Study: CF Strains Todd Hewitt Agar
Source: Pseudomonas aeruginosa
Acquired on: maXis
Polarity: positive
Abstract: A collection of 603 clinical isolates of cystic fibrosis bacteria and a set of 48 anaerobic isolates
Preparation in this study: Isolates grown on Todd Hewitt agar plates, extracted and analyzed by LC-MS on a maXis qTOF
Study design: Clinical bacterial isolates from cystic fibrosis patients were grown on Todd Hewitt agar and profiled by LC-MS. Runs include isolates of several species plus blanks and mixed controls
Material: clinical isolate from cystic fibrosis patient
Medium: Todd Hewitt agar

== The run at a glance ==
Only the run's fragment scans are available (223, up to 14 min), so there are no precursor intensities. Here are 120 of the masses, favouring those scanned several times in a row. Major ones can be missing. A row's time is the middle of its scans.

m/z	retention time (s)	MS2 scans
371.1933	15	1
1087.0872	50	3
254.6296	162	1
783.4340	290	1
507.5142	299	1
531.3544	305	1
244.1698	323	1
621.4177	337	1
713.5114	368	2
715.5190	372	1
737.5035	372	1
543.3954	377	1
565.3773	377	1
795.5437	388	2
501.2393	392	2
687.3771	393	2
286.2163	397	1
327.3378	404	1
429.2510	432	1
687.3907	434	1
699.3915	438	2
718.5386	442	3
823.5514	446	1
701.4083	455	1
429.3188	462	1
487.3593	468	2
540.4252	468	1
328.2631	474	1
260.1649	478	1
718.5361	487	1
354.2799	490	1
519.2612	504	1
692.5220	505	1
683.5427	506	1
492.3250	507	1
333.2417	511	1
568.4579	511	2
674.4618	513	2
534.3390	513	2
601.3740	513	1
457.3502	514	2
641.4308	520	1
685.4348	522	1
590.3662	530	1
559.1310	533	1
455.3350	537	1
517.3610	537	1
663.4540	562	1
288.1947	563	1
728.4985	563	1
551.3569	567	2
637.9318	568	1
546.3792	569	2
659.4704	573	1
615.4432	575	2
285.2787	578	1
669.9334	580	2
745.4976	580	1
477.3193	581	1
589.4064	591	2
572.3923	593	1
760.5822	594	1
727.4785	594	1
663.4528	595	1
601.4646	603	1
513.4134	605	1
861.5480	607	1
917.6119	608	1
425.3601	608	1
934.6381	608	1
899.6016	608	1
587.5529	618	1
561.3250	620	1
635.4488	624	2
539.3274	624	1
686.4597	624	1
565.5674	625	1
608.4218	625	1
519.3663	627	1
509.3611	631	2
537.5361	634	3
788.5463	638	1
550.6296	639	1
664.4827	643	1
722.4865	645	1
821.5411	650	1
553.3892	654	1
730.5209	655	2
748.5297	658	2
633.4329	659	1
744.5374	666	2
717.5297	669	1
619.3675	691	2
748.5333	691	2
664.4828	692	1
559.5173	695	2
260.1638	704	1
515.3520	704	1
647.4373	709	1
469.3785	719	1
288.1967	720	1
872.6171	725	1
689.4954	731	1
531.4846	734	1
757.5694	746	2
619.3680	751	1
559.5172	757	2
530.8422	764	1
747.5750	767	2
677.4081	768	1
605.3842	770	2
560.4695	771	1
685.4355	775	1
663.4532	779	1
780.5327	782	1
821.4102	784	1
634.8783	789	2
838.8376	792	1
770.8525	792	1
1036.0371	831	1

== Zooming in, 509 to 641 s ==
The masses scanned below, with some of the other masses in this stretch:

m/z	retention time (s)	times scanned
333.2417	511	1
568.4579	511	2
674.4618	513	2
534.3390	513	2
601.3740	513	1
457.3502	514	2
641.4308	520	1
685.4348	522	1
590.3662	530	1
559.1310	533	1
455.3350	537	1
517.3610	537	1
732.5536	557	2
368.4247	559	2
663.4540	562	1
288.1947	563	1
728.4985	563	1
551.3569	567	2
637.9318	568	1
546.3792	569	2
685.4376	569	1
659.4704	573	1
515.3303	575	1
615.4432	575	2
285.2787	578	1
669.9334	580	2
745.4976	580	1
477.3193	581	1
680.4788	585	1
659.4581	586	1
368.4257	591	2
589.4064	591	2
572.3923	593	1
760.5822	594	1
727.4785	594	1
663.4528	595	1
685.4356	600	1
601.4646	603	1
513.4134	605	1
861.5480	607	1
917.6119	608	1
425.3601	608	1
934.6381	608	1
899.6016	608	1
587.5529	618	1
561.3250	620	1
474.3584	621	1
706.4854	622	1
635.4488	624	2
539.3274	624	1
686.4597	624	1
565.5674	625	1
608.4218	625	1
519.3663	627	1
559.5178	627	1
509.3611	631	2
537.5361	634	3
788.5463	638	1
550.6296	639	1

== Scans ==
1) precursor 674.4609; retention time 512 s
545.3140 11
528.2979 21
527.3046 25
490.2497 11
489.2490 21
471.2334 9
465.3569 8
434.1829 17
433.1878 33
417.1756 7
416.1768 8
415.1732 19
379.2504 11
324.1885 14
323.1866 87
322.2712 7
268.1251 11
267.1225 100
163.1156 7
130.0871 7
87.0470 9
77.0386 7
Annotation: Ion formula probably C39H64NO8+.
Assigned peaks: 489.2490 C27H37O8+; 465.3569 C28H49O5+; 434.1829 C22H28NO8+; 433.1878 C23H29O8+; 322.2712 C20H36NO2+; 267.1225 C14H19O5+; 77.0386 C6H5+

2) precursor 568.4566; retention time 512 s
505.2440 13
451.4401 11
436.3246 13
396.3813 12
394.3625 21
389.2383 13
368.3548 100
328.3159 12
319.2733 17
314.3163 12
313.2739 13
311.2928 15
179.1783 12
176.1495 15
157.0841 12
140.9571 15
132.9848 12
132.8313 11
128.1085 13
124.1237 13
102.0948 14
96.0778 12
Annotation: Ion formula probably C33H62NO6+.

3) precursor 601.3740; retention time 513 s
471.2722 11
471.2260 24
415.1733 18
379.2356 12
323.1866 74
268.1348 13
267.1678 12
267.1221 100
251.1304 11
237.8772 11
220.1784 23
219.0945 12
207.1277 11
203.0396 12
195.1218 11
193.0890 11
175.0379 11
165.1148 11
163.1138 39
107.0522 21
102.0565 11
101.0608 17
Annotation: Ion formula probably C35H53O8+. This scan alone may not settle the call.

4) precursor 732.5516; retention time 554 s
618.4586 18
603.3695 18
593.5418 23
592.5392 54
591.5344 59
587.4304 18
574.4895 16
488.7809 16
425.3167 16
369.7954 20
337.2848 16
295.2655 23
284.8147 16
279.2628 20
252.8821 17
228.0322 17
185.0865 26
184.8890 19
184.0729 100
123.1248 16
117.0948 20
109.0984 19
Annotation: Ion formula probably C40H79NO8P+.
Assigned peaks: 592.5392 C34H75NO4P+; 591.5344 C38H71O4+; 574.4895 C33H69NO4P+; 425.3167 C25H46O3P+; 337.2848 C18H42O3P+; 184.0729 C5H15NO4P+

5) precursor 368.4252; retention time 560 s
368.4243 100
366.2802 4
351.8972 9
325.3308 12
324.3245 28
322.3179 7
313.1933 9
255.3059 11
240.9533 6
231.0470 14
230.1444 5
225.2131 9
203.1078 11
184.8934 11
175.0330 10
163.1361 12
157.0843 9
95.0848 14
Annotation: Ion formula probably C25H54N+.

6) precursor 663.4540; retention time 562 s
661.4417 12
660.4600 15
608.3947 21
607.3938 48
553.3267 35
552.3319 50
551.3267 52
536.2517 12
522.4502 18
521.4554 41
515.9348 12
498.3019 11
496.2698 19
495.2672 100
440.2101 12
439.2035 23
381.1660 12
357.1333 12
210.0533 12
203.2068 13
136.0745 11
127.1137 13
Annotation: Tentatively Tris(2,4-di-tert-butylphenyl)phosphate, CC(C)(C)c1ccc(OP(=O)(Oc2ccc(C(C)(C)C)cc2C(C)(C)C)Oc2ccc(C(C)(C)C)cc2C(C)(C)C)c(C(C)(C)C)c1 or a related isomer (C42H63O4P, [M+H]+).
Assigned peaks: 607.3938 C38H56O4P+ loss of C4H8; 551.3267 C34H48O4P+; 495.2672 C30H40O4P+; 439.2035 C26H32O4P+
Chance of each structure for C42H63O4P [M+H]+: 0.43 Tris(2,4-di-tert-butylphenyl)phosphate, CC(C)(C)c1ccc(OP(=O)(Oc2ccc(C(C)(C)C)cc2C(C)(C)C)Oc2ccc(C(C)(C)C)cc2C(C)(C)C)c(C(C)(C)C)c1; 0.09 tris(2,6-ditert-butylphenyl) phosphate, CC(C)(C)c1cccc(C(C)(C)C)c1OP(=O)(Oc1c(C(C)(C)C)cccc1C(C)(C)C)Oc1c(C(C)(C)C)cccc1C(C)(C)C; 0.48 other

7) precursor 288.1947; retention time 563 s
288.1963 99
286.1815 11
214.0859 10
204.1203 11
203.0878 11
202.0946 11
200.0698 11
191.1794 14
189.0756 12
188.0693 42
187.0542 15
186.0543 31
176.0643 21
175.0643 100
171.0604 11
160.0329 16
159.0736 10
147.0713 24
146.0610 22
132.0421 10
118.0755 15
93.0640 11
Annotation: Composition C18H26NO2+; not identified further.

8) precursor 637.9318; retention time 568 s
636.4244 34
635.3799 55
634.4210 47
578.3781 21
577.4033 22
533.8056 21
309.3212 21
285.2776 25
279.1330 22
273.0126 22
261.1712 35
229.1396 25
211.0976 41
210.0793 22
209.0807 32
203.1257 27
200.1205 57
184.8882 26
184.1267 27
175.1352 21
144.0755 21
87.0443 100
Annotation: Small ions: 144.0755 C5H10N3O2+, 87.0443 C4H7O2+.

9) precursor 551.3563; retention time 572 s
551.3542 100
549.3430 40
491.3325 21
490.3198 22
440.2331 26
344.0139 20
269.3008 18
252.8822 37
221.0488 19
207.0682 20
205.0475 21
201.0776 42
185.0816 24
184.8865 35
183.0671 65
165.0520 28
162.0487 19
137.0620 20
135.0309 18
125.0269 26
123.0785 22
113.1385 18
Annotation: Ion formula probably C29H52NaO8+. This scan alone may not settle the call.

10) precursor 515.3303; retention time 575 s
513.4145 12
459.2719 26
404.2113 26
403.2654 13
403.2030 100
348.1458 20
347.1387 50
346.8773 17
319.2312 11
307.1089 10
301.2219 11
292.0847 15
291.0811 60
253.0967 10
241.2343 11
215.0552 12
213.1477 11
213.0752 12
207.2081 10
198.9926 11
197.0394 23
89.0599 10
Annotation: Ion formula probably C31H48O4P+. This scan alone may not settle the call.
Assigned peaks: 403.2030 C23H32O4P+; 347.1387 C19H24O4P+; 307.1089 C16H20O4P+; 253.0967 C13H18O3P+

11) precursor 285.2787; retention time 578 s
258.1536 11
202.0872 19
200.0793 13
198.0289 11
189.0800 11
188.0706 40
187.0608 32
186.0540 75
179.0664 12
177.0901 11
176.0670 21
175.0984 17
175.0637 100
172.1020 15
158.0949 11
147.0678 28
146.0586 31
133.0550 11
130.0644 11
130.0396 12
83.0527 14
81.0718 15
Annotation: Ion formula probably C18H37O2+. Some main peaks are unassigned, so the spectrum may be mixed.

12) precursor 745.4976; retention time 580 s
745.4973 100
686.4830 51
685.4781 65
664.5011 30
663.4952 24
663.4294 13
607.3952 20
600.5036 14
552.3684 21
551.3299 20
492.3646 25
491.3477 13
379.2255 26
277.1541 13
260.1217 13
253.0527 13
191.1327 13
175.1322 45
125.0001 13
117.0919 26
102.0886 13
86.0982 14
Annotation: Precursor loses C2H4O2 to 685.4781. Small ions: 117.0919 C6H13O2+.

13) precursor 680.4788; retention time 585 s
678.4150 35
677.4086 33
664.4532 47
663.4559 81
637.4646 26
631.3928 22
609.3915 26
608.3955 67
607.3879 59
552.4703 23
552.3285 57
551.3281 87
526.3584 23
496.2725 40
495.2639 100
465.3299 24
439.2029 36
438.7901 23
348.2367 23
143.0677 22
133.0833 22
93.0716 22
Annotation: Ion formula probably C42H67NO4P+.

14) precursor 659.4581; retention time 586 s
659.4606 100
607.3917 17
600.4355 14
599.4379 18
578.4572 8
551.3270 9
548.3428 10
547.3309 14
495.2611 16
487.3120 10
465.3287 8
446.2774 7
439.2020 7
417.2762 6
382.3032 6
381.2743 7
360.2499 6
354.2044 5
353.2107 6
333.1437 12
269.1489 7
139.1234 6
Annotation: C36H64N2NaO7+; most likely C36H64N2O7 as [M+Na]+. No structure assigned. This scan alone may not settle the call.
Assigned peaks: 659.4606 C36H64N2NaO7+ precursor; 599.4379 C34H60N2NaO5+ loss of C2H4O2; 547.3309 C28H48N2NaO7+; 487.3120 C26H44N2NaO5+; 417.2762 C24H37N2O4+; 353.2107 C23H29O3+; 139.1234 C8H15N2+

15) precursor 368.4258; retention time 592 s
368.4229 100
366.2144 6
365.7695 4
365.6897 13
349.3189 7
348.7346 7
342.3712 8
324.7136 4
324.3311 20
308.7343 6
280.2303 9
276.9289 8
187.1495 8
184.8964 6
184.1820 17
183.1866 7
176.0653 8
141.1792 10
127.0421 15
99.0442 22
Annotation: Ion formula probably C25H54N+. This scan alone may not settle the call.

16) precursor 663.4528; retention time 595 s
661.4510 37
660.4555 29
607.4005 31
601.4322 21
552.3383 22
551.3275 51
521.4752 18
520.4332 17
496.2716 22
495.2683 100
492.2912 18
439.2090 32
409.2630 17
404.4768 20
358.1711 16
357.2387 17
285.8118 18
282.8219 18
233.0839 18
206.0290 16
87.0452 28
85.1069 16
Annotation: Ion formula probably C42H64O4P+.

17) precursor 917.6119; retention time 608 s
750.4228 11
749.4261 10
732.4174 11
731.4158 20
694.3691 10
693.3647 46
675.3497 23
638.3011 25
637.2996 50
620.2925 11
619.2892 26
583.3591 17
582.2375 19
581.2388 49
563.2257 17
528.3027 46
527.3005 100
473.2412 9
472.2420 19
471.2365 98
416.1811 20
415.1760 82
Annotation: Tentatively CC(C)(C)c1cc(CCC(=O)OCC(CO)(COC(=O)CCc2cc(C(C)(C)C)c(O)c(C(C)(C)C)c2)COC(=O)CCc2cc(C(C)(C)C)c(O)c(C(C)(C)C)c2)cc(C(C)(C)C)c1O (C56H84O10, [M+H]+). This scan alone may not settle the call.
Assigned peaks: 749.4261 C44H61O10+; 731.4158 C44H59O9+; 693.3647 C40H53O10+; 675.3497 C40H51O9+; 637.2996 C36H45O10+; 619.2892 C36H43O9+; 583.3591 C35H51O7+; 581.2388 C32H37O10+; 563.2257 C32H35O9+; 527.3005 C31H43O7+; 471.2365 C27H35O7+; 415.1760 C23H27O7+
Chance of each structure for C56H84O10 [M+H]+: 0.67 CC(C)(C)c1cc(CCC(=O)OCC(CO)(COC(=O)CCc2cc(C(C)(C)C)c(O)c(C(C)(C)C)c2)COC(=O)CCc2cc(C(C)(C)C)c(O)c(C(C)(C)C)c2)cc(C(C)(C)C)c1O; 0.33 other

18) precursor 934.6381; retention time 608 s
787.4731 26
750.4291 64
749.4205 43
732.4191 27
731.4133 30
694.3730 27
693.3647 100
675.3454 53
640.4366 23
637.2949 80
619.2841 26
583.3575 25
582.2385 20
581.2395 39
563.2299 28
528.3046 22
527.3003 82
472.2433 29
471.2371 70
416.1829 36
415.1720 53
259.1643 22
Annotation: Appears at about the same time as scan 17, and the two masses fit one molecule, C56H84O10, as [M+H]+ there and [M+NH4]+ here. So this ion is probably C56H88NO10+.
Assigned peaks: 749.4205 C44H61O10+; 693.3647 C40H53O10+; 637.2949 C36H45O10+; 583.3575 C35H51O7+; 581.2395 C32H37O10+; 527.3003 C31H43O7+; 471.2371 C27H35O7+; 416.1829 C26H26NO4+; 415.1720 C23H27O7+

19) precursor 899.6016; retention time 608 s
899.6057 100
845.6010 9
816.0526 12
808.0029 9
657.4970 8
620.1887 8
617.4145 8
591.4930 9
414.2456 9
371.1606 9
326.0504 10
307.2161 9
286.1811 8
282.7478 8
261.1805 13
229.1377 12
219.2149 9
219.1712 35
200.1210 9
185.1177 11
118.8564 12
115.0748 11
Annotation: Ion formula probably C56H83O9+. Another ion of the same compound would help confirm this.

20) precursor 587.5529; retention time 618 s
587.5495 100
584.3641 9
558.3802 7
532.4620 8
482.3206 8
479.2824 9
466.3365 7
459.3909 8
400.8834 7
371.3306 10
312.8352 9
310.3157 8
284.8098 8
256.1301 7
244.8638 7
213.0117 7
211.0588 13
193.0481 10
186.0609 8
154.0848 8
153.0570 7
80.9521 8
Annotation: Ion formula probably C36H72N2NaO2+. Another ion of the same compound would help confirm this.

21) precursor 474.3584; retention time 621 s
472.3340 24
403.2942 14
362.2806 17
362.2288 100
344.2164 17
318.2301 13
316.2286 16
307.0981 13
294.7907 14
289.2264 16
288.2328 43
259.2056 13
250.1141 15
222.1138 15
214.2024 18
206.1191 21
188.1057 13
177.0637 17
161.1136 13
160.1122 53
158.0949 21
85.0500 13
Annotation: Ion formula probably C29H48NO4+.

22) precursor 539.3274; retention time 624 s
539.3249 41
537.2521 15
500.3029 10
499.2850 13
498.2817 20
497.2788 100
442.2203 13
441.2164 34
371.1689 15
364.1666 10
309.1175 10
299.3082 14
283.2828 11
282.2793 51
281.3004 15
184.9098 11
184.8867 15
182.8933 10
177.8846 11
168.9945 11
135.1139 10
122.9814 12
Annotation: Composition C31H49NaO4P+; not identified further. Another ion of the same compound would help confirm this.

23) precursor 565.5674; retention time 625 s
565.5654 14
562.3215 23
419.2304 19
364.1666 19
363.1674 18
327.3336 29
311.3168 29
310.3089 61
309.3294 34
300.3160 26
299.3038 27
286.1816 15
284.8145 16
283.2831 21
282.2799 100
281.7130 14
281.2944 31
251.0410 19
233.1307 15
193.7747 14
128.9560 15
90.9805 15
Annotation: Ion formula probably C36H73N2O2+. This scan alone may not settle the call.

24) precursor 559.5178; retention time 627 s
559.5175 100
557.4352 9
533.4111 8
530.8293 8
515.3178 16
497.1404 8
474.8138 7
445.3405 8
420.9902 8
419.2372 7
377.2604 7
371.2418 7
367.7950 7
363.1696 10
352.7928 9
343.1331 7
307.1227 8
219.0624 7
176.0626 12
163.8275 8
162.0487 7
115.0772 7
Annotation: Ion formula probably C34H68N2NaO2+. Another ion of the same compound would help confirm this.

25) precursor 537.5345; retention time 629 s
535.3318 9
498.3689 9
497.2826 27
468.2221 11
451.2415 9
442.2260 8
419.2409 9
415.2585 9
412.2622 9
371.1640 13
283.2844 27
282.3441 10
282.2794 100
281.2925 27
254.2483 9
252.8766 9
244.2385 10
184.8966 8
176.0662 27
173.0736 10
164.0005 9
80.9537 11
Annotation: Ion formula probably C34H69N2O2+.
Assigned peaks: 282.2794 C18H36NO+; 281.2925 C18H37N2+; 254.2483 C16H32NO+
Chance of each structure for C34H68N2O2 [M+H]+: 0.38 N-[2-(hexadecanoylamino)ethyl]hexadecanamide, CCCCCCCCCCCCCCCC(=O)NCCNC(=O)CCCCCCCCCCCCCCC; 0.62 other

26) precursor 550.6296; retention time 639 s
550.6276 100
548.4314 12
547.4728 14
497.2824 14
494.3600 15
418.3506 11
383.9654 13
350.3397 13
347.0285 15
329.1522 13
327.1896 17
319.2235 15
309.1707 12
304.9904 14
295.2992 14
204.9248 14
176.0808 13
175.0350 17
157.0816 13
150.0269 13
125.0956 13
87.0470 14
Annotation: Ion formula probably C38H80N+. This scan alone may not settle the call. Some main peaks are unassigned, so the spectrum may be mixed.

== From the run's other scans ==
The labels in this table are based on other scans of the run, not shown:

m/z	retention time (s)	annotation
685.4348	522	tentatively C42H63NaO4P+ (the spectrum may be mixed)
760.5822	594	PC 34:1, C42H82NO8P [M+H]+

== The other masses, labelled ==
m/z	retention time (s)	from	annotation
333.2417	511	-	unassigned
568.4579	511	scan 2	tentatively C33H62NO6+
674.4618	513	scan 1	tentatively C39H64NO8+
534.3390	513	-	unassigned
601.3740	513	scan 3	tentatively C35H53O8+
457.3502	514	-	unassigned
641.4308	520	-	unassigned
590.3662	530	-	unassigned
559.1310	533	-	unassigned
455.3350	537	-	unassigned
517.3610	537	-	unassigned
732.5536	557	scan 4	tentatively C40H79NO8P+
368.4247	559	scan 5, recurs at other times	tentatively C25H54N+ (perhaps background, or a peak's tail)
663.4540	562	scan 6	tentatively Tris(2,4-di-tert-butylphenyl)phosphate or an isomer, C42H63O4P [M+H]+, usually a lab contaminant
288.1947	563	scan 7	probably C18H26NO2+
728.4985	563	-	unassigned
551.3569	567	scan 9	tentatively C29H52NaO8+
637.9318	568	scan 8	unassigned
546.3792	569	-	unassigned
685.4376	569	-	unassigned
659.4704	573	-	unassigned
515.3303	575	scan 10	tentatively C31H48O4P+
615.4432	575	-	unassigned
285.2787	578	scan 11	tentatively C18H37O2+ (the spectrum may be mixed)
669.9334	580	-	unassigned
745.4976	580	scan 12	unassigned
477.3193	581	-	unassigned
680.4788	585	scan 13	tentatively C42H67NO4P+
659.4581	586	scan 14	probably C36H64N2O7 [M+Na]+
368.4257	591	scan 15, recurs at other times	tentatively C25H54N+ (perhaps background, or a peak's tail)
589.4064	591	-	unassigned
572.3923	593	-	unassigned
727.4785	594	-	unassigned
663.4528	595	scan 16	tentatively C42H64O4P+
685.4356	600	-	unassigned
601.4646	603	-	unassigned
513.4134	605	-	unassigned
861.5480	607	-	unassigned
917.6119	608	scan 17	tentatively CC(C)(C)c1cc(CCC(=O)OCC(CO)(COC(=O)CCc2cc(C(C)(C)C)c(O)c(C(C)(C)C)c2)COC(=O)CCc2cc(C(C)(C)C)c(O)c(C(C)(C)C)c2)cc(C(C)(C)C)c1O, C56H84O10 [M+H]+, usually a lab contaminant
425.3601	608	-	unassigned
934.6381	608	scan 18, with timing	probably [M+NH4]+ of the molecule that gives 917.6119 (C56H84O10), usually a lab contaminant
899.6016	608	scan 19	tentatively C56H83O9+
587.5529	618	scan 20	tentatively C36H72N2NaO2+
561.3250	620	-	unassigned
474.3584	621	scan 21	tentatively C29H48NO4+
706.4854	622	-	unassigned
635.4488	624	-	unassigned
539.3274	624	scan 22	probably C31H49NaO4P+
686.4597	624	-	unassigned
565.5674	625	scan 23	tentatively C36H73N2O2+
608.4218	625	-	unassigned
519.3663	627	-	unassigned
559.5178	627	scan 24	tentatively C34H68N2NaO2+
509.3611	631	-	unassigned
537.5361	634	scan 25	tentatively C34H69N2O2+
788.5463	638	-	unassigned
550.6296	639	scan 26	tentatively C38H80N+ (the spectrum may be mixed)

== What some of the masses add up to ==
- At 608 s, 2 masses probably come from one molecule, tentatively CC(C)(C)c1cc(CCC(=O)OCC(CO)(COC(=O)CCc2cc(C(C)(C)C)c(O)c(C(C)(C)C)c2)COC(=O)CCc2cc(C(C)(C)C)c(O)c(C(C)(C)C)c2)cc(C(C)(C)C)c1O (C56H84O10), usually a lab contaminant: 917.6119 [M+H]+ and 934.6381 [M+NH4]+.